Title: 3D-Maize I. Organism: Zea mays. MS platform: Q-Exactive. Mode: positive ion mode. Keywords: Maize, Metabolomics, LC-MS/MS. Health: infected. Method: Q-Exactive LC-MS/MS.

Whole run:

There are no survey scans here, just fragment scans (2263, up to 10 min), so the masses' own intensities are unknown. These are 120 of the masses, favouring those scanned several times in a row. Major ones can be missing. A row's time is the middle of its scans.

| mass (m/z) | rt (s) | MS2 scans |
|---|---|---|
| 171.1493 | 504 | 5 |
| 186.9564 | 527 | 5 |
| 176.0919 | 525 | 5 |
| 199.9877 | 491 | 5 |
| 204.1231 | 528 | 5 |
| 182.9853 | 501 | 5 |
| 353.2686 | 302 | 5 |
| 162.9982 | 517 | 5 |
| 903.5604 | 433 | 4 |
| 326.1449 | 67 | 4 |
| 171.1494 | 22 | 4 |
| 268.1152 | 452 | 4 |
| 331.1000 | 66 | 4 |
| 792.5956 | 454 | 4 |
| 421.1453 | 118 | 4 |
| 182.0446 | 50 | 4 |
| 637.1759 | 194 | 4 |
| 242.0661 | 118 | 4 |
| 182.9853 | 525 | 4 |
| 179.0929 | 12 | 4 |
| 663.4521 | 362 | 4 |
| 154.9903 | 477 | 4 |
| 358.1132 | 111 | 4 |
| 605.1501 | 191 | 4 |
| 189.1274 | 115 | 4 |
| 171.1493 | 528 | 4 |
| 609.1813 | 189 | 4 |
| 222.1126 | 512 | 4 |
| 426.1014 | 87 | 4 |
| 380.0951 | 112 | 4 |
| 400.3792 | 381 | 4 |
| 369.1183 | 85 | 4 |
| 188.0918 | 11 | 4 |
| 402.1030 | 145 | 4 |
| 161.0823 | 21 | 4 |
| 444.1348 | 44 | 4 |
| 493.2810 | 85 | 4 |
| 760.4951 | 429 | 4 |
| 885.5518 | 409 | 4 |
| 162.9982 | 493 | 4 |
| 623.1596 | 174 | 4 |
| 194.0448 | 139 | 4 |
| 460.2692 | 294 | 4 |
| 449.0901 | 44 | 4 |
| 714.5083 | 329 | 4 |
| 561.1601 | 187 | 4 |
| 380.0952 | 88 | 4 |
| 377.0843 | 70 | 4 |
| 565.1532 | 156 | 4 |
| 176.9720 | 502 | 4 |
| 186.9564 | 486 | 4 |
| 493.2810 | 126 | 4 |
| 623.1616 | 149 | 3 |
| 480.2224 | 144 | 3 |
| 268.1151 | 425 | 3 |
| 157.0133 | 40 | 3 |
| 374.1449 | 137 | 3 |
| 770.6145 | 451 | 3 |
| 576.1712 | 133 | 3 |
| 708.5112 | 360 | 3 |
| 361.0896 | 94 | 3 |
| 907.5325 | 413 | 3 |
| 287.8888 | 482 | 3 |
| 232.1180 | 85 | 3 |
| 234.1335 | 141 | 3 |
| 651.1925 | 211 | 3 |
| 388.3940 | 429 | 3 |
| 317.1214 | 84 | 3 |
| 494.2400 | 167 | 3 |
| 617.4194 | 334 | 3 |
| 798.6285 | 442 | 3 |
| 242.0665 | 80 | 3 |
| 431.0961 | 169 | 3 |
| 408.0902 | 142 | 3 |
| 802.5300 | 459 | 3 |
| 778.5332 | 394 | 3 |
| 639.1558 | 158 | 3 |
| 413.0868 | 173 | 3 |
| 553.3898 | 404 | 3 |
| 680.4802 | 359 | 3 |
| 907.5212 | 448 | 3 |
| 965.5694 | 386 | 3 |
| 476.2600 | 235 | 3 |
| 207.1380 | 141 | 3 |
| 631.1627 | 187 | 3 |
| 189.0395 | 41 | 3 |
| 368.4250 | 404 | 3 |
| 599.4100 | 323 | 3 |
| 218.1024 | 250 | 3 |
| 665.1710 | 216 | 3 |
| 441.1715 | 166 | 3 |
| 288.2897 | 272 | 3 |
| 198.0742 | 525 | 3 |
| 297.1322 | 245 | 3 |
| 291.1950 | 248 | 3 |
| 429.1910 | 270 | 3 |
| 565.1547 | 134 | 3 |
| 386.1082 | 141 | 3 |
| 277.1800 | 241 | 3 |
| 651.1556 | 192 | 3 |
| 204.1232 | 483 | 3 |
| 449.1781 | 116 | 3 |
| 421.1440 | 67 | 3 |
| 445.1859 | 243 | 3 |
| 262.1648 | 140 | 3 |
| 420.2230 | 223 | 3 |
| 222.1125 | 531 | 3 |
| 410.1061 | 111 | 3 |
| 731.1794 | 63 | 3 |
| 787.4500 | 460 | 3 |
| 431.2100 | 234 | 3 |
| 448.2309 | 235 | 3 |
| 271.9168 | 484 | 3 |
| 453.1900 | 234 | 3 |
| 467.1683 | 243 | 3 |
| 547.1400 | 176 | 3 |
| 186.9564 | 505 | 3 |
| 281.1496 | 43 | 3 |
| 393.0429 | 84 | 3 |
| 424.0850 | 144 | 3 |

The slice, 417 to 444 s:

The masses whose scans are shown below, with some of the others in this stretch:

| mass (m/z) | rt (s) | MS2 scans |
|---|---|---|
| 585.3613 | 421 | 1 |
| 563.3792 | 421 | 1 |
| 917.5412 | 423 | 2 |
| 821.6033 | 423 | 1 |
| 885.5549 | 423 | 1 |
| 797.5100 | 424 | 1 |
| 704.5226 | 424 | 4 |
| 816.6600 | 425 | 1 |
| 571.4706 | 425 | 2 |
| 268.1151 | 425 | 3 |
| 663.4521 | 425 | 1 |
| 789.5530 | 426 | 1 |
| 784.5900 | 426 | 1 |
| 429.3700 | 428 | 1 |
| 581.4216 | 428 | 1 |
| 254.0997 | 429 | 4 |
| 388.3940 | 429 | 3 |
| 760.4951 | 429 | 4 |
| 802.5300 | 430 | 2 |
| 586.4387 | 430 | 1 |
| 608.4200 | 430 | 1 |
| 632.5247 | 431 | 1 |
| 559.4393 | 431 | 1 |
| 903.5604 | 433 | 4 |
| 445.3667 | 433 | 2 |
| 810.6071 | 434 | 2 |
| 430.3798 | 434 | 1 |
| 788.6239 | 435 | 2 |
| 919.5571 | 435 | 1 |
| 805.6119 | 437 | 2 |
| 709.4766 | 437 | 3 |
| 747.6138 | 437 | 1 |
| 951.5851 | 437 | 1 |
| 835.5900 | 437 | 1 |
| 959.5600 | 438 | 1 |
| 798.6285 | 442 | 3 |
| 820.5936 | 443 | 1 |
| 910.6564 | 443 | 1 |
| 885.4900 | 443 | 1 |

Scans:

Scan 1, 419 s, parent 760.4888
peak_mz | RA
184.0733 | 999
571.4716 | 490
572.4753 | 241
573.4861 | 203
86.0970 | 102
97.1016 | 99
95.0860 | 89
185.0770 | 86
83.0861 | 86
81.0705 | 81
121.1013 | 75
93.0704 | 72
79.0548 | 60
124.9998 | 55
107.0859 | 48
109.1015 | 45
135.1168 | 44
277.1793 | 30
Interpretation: Best ion formula, uncertain: C41H72NNaO8P+. This ion alone may not settle the call.
Annotated peaks:
  135.1168 C10H15+
  121.1013 C9H13+
  109.1015 C8H13+
  107.0859 C8H11+
  97.1016 C7H13+
  95.0860 C7H11+
  93.0704 C7H9+
  86.0970 C5H12N+
  83.0861 C6H11+
  81.0705 C6H9+
  79.0548 C6H7+

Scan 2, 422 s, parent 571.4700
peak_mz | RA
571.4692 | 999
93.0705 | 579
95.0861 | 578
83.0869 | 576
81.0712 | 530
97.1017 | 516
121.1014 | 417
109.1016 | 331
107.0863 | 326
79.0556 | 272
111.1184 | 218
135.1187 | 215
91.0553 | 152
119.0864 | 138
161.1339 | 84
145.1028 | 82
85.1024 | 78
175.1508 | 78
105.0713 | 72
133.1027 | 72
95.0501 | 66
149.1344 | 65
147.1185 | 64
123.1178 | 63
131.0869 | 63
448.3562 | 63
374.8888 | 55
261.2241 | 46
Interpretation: Fragments with one fitting formula: 121.1014 C9H13+, 119.0864 C9H11+, 109.1016 C8H13+, 107.0863 C8H11+, 97.1017 C7H13+, 95.0861 C7H11+, 93.0705 C7H9+.

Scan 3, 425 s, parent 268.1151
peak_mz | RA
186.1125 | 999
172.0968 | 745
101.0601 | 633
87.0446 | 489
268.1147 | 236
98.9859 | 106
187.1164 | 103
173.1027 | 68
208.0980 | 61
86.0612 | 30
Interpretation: Likely formula C11H19NO5 ([M+Na]+, ion C11H19NNaO5+). This ion alone may not settle the call.
Annotated peaks:
  268.1147 precursor
  208.0980 C11H14NO3+
  186.1125 C9H16NO3+ (loss of C2H3NaO2)
  172.0968 C8H14NO3+ (loss of C3H5NaO2)
  101.0601 C5H9O2+
  87.0446 C4H7O2+

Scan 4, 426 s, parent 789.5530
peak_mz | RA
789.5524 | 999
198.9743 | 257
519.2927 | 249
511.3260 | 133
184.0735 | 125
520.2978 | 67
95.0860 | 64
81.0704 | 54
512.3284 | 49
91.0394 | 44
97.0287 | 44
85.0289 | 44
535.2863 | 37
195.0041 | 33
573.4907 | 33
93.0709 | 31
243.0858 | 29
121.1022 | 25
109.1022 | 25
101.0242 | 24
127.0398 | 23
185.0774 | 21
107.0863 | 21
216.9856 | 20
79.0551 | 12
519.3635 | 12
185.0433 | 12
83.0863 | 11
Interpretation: Fragments with one fitting formula: 127.0398 C6H7O3+, 107.0863 C8H11+, 101.0242 C4H5O3+, 97.0287 C5H5O2+, 95.0860 C7H11+, 91.0394 C3H7O3+, 85.0289 C4H5O2+, 81.0704 C6H9+.

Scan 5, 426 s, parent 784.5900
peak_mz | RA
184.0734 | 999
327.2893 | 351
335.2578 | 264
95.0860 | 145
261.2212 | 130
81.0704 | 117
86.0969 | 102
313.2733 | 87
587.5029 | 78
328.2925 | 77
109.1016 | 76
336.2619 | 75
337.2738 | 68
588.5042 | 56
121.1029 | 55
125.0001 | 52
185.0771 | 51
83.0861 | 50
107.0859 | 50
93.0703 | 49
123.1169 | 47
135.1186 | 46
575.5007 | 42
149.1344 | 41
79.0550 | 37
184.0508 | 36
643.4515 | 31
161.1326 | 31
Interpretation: Precursor ion composition C44H82NO10+; no structure assigned.
Annotated peaks:
  587.5029 C38H67O4+
  337.2738 C21H37O3+
  335.2578 C21H35O3+
  327.2893 C20H39O3+
  313.2733 C19H37O3+
  261.2212 C18H29O+
  123.1169 C9H15+
  109.1016 C8H13+
  107.0859 C8H11+
  95.0860 C7H11+
  93.0703 C7H9+
  86.0969 C5H12N+
  83.0861 C6H11+
  81.0704 C6H9+

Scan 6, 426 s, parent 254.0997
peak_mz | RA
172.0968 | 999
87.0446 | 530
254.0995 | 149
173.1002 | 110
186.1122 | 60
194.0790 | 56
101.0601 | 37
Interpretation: Tentatively 2-[acetyl(2-acetyloxyethyl)amino]ethyl acetate, CC(=O)OCCN(CCOC(C)=O)C(C)=O (C10H17NO5, [M+Na]+).
Ranked candidates for C10H17NO5 [M+Na]+:
  2-[acetyl(2-acetyloxyethyl)amino]ethyl acetate, CC(=O)OCCN(CCOC(C)=O)C(C)=O 0.65
  none of these 0.35
Annotated peaks:
  254.0995 precursor
  194.0790 C8H13NNaO3+ (loss of C2H4O2)
  186.1122 C9H16NO3+ (loss of CHNaO2)
  172.0968 C8H14NO3+ (loss of C2H3NaO2)
  87.0446 C4H7O2+

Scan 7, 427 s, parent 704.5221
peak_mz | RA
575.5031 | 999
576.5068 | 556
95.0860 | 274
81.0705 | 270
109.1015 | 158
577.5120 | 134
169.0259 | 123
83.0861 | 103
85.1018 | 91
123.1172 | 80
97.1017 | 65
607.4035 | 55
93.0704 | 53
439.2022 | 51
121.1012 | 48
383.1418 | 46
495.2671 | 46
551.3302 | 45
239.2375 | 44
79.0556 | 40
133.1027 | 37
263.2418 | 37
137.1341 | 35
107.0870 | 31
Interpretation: Likely formula C38H71O8P ([M+NH4]+, ion C38H75NO8P+). Class: Glycerophospholipids.
Annotated peaks:
  575.5031 C37H67O4+
  239.2375 C16H31O+
  169.0259 C4H10O5P+
  123.1172 C9H15+
  121.1012 C9H13+
  109.1015 C8H13+
  97.1017 C7H13+
  95.0860 C7H11+
  93.0704 C7H9+
  85.1018 C6H13+
  83.0861 C6H11+
  81.0705 C6H9+

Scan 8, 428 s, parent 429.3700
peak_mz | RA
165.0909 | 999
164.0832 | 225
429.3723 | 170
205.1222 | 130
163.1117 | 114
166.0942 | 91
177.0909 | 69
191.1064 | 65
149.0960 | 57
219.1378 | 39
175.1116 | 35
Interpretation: Likely formula C29H48O2 ([M+H]+, ion C29H49O2+).
Annotated peaks:
  429.3723 precursor
  205.1222 C13H17O2+
  191.1064 C12H15O2+
  177.0909 C11H13O2+
  165.0909 C10H13O2+
  164.0832 C10H12O2+•
  163.1117 C11H15O+
  149.0960 C10H13O+

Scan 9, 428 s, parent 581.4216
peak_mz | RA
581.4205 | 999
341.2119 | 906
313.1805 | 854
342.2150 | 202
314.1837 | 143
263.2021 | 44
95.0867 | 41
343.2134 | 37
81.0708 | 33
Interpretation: Best ion formula, uncertain: C37H57O5+. This scan alone may not settle the call.
Annotated peaks:
  581.4205 precursor
  341.2119 C22H29O3+
  313.1805 C20H25O3+
  263.2021 C17H27O2+

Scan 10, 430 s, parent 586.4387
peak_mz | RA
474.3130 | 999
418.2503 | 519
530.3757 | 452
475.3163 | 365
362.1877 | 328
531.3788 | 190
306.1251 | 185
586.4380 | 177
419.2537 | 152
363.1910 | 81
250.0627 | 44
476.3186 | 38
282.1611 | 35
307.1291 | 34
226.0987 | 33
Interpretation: Likely formula C36H60NO3P ([M+H]+, ion C36H61NO3P+).
Ranked candidates for C36H60NO3P [M+H]+:
  CCCCN(CCCC)P(=O)(Oc1ccc(C(C)(C)C)cc1C(C)(C)C)Oc1ccc(C(C)(C)C)cc1C(C)(C)C (in silico) 0.11
  CC(C)(C)c1cc(C(C)(C)C)c(OP(N)(=O)Oc2c(C(C)(C)C)cc(C(C)(C)C)cc2C(C)(C)C)c(C(C)(C)C)c1 (in silico) 0.03
  none of these 0.86
Annotated peaks:
  586.4380 precursor
  530.3757 C32H53NO3P+ (loss of C4H8)
  474.3130 C28H45NO3P+
  418.2503 C24H37NO3P+
  362.1877 C20H29NO3P+
  306.1251 C16H21NO3P+
  250.0627 C12H13NO3P+

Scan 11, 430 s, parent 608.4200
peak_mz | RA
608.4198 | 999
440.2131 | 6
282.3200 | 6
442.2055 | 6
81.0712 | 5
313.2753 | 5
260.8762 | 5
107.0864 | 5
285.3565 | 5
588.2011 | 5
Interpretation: Elutes with scan 10, and the two masses fit one molecule, C36H60NO3P, as [M+H]+ there and [M+Na]+ here. So this ion is probably C36H60NNaO3P+.

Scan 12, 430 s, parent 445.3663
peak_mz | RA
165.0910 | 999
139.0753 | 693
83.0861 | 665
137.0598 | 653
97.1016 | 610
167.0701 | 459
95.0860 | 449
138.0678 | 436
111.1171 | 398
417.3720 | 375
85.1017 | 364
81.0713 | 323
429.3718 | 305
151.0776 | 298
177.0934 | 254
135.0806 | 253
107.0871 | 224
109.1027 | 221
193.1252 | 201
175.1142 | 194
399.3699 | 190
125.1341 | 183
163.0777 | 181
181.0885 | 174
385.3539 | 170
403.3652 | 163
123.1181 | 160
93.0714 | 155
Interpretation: Best ion formula, uncertain: C29H49O3+. This scan alone may not settle the call.
Annotated peaks:
  417.3720 C28H49O2+ (loss of CO)
  167.0701 C9H11O3+
  165.0910 C10H13O2+
  139.0753 C8H11O2+
  138.0678 C8H10O2+•
  137.0598 C8H9O2+
  135.0806 C9H11O+
  111.1171 C8H15+
  97.1016 C7H13+
  95.0860 C7H11+
  85.1017 C6H13+
  83.0861 C6H11+

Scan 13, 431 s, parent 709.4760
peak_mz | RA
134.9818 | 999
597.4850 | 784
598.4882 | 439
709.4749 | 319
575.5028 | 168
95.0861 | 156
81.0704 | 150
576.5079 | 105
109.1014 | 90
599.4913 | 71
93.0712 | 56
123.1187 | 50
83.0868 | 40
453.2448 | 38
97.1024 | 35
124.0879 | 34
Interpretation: Likely formula C38H71O8P ([M+Na]+, ion C38H71NaO8P+). Class: Glycerophospholipids.
Ranked candidates for C38H71O8P [M+Na]+:
  CCCCCC=CCC=CCCCCCCCC(=O)OC(COC(=O)CCCCCCCCCCCCCCC)COP(=O)(O)OC 0.21
  CCCC=CCC=CCCCCCCCC(=O)OC(COC(=O)CCCCCCCCCCCCCCCCC)COP(=O)(O)OC 0.04
  CCCCCC=CCC=CCCCCCCCCCC(=O)OC(COC(=O)CCCCCCCCCCCCC)COP(=O)(O)OC 0.03
  CCCCCCC=CCC=CCCCCCCCC(=O)OC(COC(=O)CCCCCCCCCCCCCC)COP(=O)(O)OC 0.03
  none of these 0.69
Annotated peaks:
  709.4749 precursor
  134.9818 CH5NaO4P+
  109.1014 C8H13+
  95.0861 C7H11+
  81.0704 C6H9+

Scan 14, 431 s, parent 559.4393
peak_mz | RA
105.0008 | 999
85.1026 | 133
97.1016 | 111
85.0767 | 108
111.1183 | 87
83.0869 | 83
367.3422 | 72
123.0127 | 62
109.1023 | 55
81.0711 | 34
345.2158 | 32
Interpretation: Fragments with one fitting formula: 97.1016 C7H13+, 85.0767 C4H9N2+.

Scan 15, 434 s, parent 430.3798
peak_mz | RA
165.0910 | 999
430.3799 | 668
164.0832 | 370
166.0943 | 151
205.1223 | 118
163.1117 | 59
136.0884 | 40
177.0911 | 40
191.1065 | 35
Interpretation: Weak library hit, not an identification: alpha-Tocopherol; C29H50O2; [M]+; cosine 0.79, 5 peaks.

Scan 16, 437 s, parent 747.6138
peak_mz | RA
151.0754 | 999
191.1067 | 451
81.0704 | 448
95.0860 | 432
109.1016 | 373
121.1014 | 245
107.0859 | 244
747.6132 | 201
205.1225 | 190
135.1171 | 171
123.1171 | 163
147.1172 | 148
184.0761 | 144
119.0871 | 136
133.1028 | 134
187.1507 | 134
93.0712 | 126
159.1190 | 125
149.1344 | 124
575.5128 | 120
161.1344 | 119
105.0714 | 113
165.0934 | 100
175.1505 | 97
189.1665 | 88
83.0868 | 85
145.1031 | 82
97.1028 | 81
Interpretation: Fragments with one fitting formula: 147.1172 C11H15+, 135.1171 C10H15+, 123.1171 C9H15+, 121.1014 C9H13+, 109.1016 C8H13+, 107.0859 C8H11+, 95.0860 C7H11+, 81.0704 C6H9+.

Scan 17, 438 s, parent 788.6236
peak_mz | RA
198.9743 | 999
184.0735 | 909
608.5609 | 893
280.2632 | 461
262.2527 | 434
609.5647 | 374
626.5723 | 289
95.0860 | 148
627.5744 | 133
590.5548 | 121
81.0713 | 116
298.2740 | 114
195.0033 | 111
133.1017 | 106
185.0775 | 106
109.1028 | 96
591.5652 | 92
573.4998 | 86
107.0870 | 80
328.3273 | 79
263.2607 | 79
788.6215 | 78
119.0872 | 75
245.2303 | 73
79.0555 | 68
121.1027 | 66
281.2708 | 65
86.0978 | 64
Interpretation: Losses from the precursor: C6H10O5 to 626.5723, C6H12O6 to 608.5609. Fragments with one fitting formula: 133.1017 C10H13+, 95.0860 C7H11+.

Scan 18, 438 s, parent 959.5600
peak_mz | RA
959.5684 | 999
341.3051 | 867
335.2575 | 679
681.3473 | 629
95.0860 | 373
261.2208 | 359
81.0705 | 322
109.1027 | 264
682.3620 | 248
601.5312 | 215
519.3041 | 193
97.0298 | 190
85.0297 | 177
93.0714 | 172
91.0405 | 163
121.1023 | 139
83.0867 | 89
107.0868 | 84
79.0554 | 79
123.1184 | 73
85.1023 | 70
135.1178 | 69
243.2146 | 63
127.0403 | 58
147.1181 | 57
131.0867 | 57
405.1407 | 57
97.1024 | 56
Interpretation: Fragments with one fitting formula: 135.1178 C10H15+, 95.0860 C7H11+, 81.0705 C6H9+.

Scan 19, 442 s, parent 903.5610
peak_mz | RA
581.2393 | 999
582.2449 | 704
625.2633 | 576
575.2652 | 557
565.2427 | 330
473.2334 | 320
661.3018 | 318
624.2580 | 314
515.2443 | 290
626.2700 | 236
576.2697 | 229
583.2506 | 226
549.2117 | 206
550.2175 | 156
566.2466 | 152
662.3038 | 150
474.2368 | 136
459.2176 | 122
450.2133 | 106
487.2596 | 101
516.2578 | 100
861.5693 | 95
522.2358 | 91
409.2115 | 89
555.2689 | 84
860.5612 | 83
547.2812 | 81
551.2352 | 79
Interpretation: Best ion formula, uncertain: C55H75N4O7+. The call may need more than this one scan.
Annotated peaks:
  860.5612 C54H74N3O6+ (loss of HNCO)
  661.3018 C39H41N4O6+
  624.2580 C35H36N4O7+•
  581.2393 C33H33N4O6+
  575.2652 C35H35N4O4+
  565.2427 C33H33N4O5+
  549.2117 C32H29N4O5+
  547.2812 C32H39N2O6+
  487.2596 C30H35N2O4+
  450.2133 C21H30N4O7+•
  409.2115 C24H29N2O4+

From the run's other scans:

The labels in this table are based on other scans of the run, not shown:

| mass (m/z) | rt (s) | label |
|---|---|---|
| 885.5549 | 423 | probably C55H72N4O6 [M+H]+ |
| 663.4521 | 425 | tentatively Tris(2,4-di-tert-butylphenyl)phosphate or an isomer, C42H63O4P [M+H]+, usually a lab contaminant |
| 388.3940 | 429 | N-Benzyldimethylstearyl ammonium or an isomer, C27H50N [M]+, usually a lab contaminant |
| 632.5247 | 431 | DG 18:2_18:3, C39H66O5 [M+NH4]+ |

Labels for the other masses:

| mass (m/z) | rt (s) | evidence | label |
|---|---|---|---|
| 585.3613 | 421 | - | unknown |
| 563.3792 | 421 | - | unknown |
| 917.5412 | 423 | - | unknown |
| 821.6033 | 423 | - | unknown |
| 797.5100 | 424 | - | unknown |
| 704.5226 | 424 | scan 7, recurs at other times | probably C38H71O8P [M+NH4]+ (perhaps background, or a peak's tail) |
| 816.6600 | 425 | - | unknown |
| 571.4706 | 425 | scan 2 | unknown |
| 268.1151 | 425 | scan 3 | probably C11H19NO5 [M+Na]+ |
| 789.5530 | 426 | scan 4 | unknown |
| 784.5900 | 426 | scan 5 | C44H82NO10+ |
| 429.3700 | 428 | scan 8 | probably C29H48O2 [M+H]+ |
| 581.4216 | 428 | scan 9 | tentatively C37H57O5+ |
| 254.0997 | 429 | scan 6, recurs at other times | tentatively 2-[acetyl(2-acetyloxyethyl)amino]ethyl acetate, C10H17NO5 [M+Na]+, usually a lab contaminant (perhaps background, or a peak's tail) |
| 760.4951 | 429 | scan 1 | tentatively C41H72NNaO8P+ |
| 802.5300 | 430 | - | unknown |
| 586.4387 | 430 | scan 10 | probably C36H60NO3P [M+H]+ |
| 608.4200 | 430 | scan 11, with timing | probably [M+Na]+ of the molecule that gives 586.4387 (C36H60NO3P) |
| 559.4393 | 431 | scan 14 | unknown |
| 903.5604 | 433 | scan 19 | tentatively C55H75N4O7+ |
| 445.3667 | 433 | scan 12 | tentatively C29H49O3+ |
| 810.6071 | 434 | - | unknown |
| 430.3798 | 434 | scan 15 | unknown |
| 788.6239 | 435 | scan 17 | unknown |
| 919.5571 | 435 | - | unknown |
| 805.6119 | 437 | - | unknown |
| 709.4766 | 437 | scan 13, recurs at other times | probably C38H71O8P [M+Na]+ (perhaps background, or a peak's tail) |
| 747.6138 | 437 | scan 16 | unknown |
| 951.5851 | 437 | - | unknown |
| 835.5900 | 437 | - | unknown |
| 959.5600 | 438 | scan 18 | unknown |
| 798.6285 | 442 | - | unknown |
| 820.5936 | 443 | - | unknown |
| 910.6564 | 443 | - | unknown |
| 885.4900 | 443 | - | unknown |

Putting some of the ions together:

- At 430 s, 2 masses probably come from one molecule, C36H60NO3P: 586.4387 [M+H]+ and 608.4200 [M+Na]+.